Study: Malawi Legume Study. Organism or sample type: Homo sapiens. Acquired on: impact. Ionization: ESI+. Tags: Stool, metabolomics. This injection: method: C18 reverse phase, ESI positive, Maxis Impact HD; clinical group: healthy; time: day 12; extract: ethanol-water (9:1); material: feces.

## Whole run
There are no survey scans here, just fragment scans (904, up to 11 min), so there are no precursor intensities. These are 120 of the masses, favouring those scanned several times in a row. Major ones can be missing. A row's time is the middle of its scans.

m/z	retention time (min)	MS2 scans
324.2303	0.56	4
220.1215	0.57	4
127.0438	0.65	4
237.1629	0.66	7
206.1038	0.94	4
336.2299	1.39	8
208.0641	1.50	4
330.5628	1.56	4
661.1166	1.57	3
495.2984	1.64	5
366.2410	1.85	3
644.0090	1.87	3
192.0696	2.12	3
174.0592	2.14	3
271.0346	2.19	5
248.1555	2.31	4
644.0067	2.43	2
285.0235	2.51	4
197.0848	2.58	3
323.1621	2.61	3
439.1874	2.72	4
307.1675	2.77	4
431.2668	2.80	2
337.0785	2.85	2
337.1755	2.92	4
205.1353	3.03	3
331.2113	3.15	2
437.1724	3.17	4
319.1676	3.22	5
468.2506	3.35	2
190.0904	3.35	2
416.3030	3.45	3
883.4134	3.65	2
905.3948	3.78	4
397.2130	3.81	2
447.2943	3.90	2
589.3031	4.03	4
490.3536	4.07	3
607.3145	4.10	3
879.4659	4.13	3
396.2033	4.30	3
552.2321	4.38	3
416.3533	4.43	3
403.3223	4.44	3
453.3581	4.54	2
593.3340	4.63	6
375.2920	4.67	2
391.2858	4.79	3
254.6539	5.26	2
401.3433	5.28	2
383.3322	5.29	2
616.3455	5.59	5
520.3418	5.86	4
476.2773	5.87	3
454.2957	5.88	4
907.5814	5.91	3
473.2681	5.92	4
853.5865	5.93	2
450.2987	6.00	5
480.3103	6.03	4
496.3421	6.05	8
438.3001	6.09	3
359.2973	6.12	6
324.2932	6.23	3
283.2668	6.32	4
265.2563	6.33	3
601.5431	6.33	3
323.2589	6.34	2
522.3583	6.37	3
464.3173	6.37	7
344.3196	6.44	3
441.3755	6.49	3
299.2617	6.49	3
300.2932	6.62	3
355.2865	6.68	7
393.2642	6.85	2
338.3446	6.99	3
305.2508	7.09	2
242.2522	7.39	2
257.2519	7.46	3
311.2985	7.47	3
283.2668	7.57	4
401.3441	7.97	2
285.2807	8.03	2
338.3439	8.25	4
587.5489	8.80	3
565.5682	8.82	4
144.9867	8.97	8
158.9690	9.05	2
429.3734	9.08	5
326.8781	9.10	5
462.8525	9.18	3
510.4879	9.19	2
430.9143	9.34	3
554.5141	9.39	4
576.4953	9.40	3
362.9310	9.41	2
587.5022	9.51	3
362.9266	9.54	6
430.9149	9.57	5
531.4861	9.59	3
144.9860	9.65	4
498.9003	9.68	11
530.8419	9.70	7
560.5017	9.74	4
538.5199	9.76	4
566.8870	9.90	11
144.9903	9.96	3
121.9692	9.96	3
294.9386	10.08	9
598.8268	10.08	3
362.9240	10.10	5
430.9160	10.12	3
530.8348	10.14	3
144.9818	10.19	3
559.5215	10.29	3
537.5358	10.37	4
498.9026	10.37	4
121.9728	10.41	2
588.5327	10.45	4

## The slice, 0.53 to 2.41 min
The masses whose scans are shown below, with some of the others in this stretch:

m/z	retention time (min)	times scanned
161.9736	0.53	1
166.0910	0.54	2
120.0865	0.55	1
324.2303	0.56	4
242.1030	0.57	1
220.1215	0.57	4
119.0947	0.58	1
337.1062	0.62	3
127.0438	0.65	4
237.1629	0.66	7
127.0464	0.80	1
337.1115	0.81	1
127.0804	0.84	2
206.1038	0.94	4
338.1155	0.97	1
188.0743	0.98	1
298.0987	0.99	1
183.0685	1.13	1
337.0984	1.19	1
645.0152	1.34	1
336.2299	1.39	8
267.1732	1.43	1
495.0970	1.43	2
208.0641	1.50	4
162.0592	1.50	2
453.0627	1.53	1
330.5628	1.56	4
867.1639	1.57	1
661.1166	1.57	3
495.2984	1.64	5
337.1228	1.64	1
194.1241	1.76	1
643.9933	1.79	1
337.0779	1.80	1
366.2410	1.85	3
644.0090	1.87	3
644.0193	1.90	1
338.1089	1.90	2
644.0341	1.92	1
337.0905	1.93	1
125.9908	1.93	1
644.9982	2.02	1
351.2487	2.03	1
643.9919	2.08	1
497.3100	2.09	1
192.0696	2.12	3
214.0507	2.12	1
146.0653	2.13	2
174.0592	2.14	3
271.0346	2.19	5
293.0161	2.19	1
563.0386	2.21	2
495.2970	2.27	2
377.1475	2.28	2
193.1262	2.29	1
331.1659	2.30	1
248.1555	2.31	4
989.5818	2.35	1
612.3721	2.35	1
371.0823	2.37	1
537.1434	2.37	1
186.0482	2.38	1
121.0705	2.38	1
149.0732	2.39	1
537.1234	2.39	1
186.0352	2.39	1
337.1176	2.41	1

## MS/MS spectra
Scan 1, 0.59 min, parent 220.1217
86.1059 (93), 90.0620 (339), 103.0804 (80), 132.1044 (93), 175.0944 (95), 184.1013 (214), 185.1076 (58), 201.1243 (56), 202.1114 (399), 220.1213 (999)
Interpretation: Neutral losses: H2O to 202.1114, 2 H2O to 184.1013.

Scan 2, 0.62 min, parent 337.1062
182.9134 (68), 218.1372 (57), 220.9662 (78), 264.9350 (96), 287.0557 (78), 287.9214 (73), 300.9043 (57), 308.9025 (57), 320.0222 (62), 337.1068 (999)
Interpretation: Tentative composition C18H18NaO5+. This ion alone may not settle the call.

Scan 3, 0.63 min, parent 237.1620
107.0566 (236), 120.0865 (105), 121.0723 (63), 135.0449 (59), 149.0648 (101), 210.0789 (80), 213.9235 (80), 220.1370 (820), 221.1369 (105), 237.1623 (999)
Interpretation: Formula candidates: C10H25N2O2S+ 0.13.

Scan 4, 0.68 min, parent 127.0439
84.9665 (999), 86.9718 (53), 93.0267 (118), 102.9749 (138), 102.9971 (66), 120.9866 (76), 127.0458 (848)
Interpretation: Likely inorganic or metal-containing ion.

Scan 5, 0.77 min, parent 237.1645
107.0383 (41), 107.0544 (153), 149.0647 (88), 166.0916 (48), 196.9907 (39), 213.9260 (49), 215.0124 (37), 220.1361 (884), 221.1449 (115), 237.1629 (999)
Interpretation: Formula candidates: C10H25N2O2S+ 0.19.

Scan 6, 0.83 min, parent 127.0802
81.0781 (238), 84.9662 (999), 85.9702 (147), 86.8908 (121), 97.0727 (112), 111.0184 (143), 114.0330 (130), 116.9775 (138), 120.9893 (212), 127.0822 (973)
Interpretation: No confident match or formula.

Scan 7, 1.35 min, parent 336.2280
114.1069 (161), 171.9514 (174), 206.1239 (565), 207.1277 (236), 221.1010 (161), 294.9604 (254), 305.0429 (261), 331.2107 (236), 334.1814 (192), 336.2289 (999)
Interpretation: Ion formula C18H30N3O3+; adduct and structure open. This scan alone may not settle the call. Some main peaks are unassigned, so the spectrum may be mixed.

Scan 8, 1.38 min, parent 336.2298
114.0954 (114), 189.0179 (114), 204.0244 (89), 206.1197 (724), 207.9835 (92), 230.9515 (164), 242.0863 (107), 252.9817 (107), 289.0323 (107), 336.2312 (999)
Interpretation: Tentative composition C18H30N3O3+. This scan alone may not settle the call. Some main peaks are unassigned, so the spectrum may be mixed.

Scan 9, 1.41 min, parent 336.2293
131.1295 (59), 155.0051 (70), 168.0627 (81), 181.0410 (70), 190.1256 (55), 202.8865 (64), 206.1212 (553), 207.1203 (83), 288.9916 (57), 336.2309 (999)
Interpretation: Ion formula C18H30N3O3+; adduct and structure open. This scan alone may not settle the call.

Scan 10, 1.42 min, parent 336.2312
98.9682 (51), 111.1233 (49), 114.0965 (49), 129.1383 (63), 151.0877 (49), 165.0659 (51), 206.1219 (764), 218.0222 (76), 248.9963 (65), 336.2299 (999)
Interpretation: Tentative composition C18H30N3O3+. This scan alone may not settle the call.

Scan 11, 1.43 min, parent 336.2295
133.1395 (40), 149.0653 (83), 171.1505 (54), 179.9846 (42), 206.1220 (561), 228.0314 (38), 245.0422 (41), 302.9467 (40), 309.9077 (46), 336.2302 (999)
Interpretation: Ion formula C18H30N3O3+; adduct and structure open. This scan alone may not settle the call.

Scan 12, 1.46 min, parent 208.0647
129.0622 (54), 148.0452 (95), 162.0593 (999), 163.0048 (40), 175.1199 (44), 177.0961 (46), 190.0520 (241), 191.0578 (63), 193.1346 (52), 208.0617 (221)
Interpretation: Likely formula C7H13NO4S ([M+H]+, ion C7H14NO4S+). This scan alone may not settle the call.
Peak formulas, by exact mass: m/z 208.0617 C7H14NO4S+ precursor; m/z 190.0520 C7H12NO3S+; m/z 162.0593 C6H12NO2S+

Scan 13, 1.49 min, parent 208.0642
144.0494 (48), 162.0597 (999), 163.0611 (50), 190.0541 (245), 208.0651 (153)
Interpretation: Likely formula C7H13NO4S ([M+H]+, ion C7H14NO4S+). This scan alone may not settle the call.
Peak formulas, by exact mass: m/z 208.0651 C7H14NO4S+ precursor; m/z 190.0541 C7H12NO3S+; m/z 162.0597 C6H12NO2S+

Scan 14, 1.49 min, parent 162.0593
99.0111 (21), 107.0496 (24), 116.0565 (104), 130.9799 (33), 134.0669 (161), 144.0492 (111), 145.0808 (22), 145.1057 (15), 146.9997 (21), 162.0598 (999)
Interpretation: Tentative composition C6H12NO2S+.

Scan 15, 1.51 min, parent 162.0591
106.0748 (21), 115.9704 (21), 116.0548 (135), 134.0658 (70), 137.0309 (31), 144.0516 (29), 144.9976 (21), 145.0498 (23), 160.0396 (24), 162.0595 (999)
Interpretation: Tentative composition C6H12NO2S+. This scan alone may not settle the call.

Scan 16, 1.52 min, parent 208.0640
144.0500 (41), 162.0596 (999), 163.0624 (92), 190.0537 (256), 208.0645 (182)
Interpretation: Likely formula C7H13NO4S ([M+H]+, ion C7H14NO4S+). This scan alone may not settle the call.
Peak formulas, by exact mass: m/z 208.0645 C7H14NO4S+ precursor; m/z 190.0537 C7H12NO3S+; m/z 162.0596 C6H12NO2S+

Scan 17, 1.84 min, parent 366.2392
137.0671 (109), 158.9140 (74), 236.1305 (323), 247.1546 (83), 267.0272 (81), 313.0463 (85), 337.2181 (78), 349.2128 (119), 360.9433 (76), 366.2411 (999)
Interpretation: Tentative composition C19H32N3O4+.

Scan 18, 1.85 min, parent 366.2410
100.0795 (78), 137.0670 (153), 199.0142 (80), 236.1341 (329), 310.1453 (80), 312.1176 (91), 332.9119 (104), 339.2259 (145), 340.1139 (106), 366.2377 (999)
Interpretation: Tentative composition C19H32N3O4+. This scan alone may not settle the call.

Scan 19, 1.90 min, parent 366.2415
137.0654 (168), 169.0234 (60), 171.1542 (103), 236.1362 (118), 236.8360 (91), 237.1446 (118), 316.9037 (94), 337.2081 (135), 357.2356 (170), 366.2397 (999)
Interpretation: Tentative composition C19H32N3O4+. This scan alone may not settle the call.

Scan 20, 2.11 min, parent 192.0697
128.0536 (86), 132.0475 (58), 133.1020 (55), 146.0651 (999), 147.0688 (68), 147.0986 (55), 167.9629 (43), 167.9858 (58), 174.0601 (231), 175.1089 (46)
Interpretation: Ion formula C7H14NO3S+; adduct and structure open. This scan alone may not settle the call.

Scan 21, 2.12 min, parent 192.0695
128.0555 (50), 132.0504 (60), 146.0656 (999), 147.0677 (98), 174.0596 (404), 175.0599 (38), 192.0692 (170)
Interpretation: Tentative composition C7H14NO3S+. This scan alone may not settle the call.

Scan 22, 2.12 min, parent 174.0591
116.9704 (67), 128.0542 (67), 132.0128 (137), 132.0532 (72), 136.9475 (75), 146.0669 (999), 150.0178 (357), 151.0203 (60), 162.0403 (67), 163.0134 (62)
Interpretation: Tentative composition C7H12NO2S+. This scan alone may not settle the call.

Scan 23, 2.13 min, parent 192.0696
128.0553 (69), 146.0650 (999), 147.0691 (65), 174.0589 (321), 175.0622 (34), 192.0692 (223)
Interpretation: Tentative composition C7H14NO3S+. This scan alone may not settle the call.

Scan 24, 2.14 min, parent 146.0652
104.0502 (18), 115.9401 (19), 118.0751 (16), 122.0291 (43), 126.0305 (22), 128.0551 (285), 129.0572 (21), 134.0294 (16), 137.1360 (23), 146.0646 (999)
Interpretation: Neutral losses: H2O to 128.0551.

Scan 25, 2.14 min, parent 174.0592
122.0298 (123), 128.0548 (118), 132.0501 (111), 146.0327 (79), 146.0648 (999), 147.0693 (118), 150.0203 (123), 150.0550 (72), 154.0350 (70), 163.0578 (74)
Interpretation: Tentative composition C7H12NO2S+. This scan alone may not settle the call.

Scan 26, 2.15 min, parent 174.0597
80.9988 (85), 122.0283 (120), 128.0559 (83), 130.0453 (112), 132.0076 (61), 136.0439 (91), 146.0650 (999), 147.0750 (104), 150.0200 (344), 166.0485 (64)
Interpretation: Tentative composition C7H12NO2S+. This scan alone may not settle the call.

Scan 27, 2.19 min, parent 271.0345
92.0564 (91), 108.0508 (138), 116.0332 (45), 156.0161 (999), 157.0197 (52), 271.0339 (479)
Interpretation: C9H10N4O2S2, seen as [M+H]+; assigned to sulfamethizole, Cc1nnc(NS(=O)(=O)c2ccc(N)cc2)s1.

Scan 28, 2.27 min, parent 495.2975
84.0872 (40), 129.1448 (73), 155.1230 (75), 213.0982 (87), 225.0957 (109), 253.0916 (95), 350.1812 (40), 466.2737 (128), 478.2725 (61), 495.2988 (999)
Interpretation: Ion formula C28H39N4O4+; adduct and structure open. This scan alone may not settle the call.

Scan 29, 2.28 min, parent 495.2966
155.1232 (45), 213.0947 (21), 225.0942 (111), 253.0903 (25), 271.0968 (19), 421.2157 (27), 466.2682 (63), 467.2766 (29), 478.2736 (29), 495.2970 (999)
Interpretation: Likely formula C28H38N4O4 ([M+H]+, ion C28H39N4O4+).

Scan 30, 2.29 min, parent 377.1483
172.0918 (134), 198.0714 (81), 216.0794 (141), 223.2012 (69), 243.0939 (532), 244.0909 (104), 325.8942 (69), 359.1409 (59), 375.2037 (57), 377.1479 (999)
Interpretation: Tentative composition C17H21N4O6+.

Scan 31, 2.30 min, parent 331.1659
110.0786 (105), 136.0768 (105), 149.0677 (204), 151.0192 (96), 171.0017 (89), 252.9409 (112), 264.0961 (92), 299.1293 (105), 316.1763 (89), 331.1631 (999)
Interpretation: Tentative composition C18H23N2O4+. This scan alone may not settle the call.

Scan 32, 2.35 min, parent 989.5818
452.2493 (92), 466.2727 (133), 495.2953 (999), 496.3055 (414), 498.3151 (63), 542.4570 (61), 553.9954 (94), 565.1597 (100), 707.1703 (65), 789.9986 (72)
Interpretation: Comes out with scan 29, and together they fit one molecule, C28H38N4O4, as [M+H]+ there and [2M+H]+ here. Without that clue: Tentative composition C54H85O16+.
Peak formulas, by exact mass: m/z 565.1597 C26H29O14+; m/z 495.2953 C27H43O8+

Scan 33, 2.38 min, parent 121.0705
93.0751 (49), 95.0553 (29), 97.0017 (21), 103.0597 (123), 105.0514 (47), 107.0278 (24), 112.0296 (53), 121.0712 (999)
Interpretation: Neutral losses: H2O to 103.0597, CO to 93.0751.

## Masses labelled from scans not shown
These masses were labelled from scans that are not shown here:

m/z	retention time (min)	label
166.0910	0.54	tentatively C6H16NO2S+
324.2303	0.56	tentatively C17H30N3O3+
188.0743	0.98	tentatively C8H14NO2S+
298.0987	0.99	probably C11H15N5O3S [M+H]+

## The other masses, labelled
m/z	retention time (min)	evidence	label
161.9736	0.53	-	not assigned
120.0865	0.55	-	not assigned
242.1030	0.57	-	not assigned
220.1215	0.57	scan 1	not assigned
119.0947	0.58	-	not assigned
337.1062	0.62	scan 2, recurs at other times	tentatively C18H18NaO5+ (perhaps background, or a peak's tail)
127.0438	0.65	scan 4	probably an inorganic or metal-containing ion
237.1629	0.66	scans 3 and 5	not assigned
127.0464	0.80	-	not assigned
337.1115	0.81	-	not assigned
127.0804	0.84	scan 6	not assigned
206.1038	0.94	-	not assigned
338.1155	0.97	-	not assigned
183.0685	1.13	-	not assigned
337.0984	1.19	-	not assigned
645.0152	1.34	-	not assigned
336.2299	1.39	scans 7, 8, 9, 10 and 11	probably C18H30N3O3+ (the spectrum may be mixed)
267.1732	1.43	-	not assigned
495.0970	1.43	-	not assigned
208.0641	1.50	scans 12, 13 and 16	probably C7H13NO4S [M+H]+
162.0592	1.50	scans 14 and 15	tentatively C6H12NO2S+
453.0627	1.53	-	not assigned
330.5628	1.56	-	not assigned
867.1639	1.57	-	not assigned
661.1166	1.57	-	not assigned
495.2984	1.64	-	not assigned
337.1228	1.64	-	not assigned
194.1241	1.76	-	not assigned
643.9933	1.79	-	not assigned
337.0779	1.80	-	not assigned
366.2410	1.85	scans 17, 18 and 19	tentatively C19H32N3O4+
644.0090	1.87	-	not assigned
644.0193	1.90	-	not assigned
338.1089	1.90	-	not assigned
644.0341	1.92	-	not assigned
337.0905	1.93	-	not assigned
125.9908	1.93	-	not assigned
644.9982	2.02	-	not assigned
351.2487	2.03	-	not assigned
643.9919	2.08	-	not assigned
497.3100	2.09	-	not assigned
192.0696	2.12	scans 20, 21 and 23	probably C7H14NO3S+
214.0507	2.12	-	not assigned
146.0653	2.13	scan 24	not assigned
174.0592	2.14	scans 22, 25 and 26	tentatively C7H12NO2S+
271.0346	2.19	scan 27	likely sulfamethizole, C9H10N4O2S2 [M+H]+, often an added standard
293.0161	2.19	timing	probably [M+Na]+ of the molecule that gives 271.0346 (likely sulfamethizole), often an added standard
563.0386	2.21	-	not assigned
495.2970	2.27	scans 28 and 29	probably C28H38N4O4 [M+H]+
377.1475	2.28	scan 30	tentatively C17H21N4O6+
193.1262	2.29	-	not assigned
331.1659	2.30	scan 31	tentatively C18H23N2O4+
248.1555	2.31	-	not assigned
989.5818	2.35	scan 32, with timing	tentatively C54H85O16+, though it may just be [2M+H]+ of the molecule that gives 495.2970 (C28H38N4O4)
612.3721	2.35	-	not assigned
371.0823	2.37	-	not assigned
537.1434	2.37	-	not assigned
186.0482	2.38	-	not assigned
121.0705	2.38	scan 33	not assigned
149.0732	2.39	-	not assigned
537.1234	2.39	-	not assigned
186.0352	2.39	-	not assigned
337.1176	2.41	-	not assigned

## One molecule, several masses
- At 2.19 min, 2 masses probably come from one molecule, likely sulfamethizole (C9H10N4O2S2), often an added standard: 271.0346 [M+H]+ and 293.0161 [M+Na]+.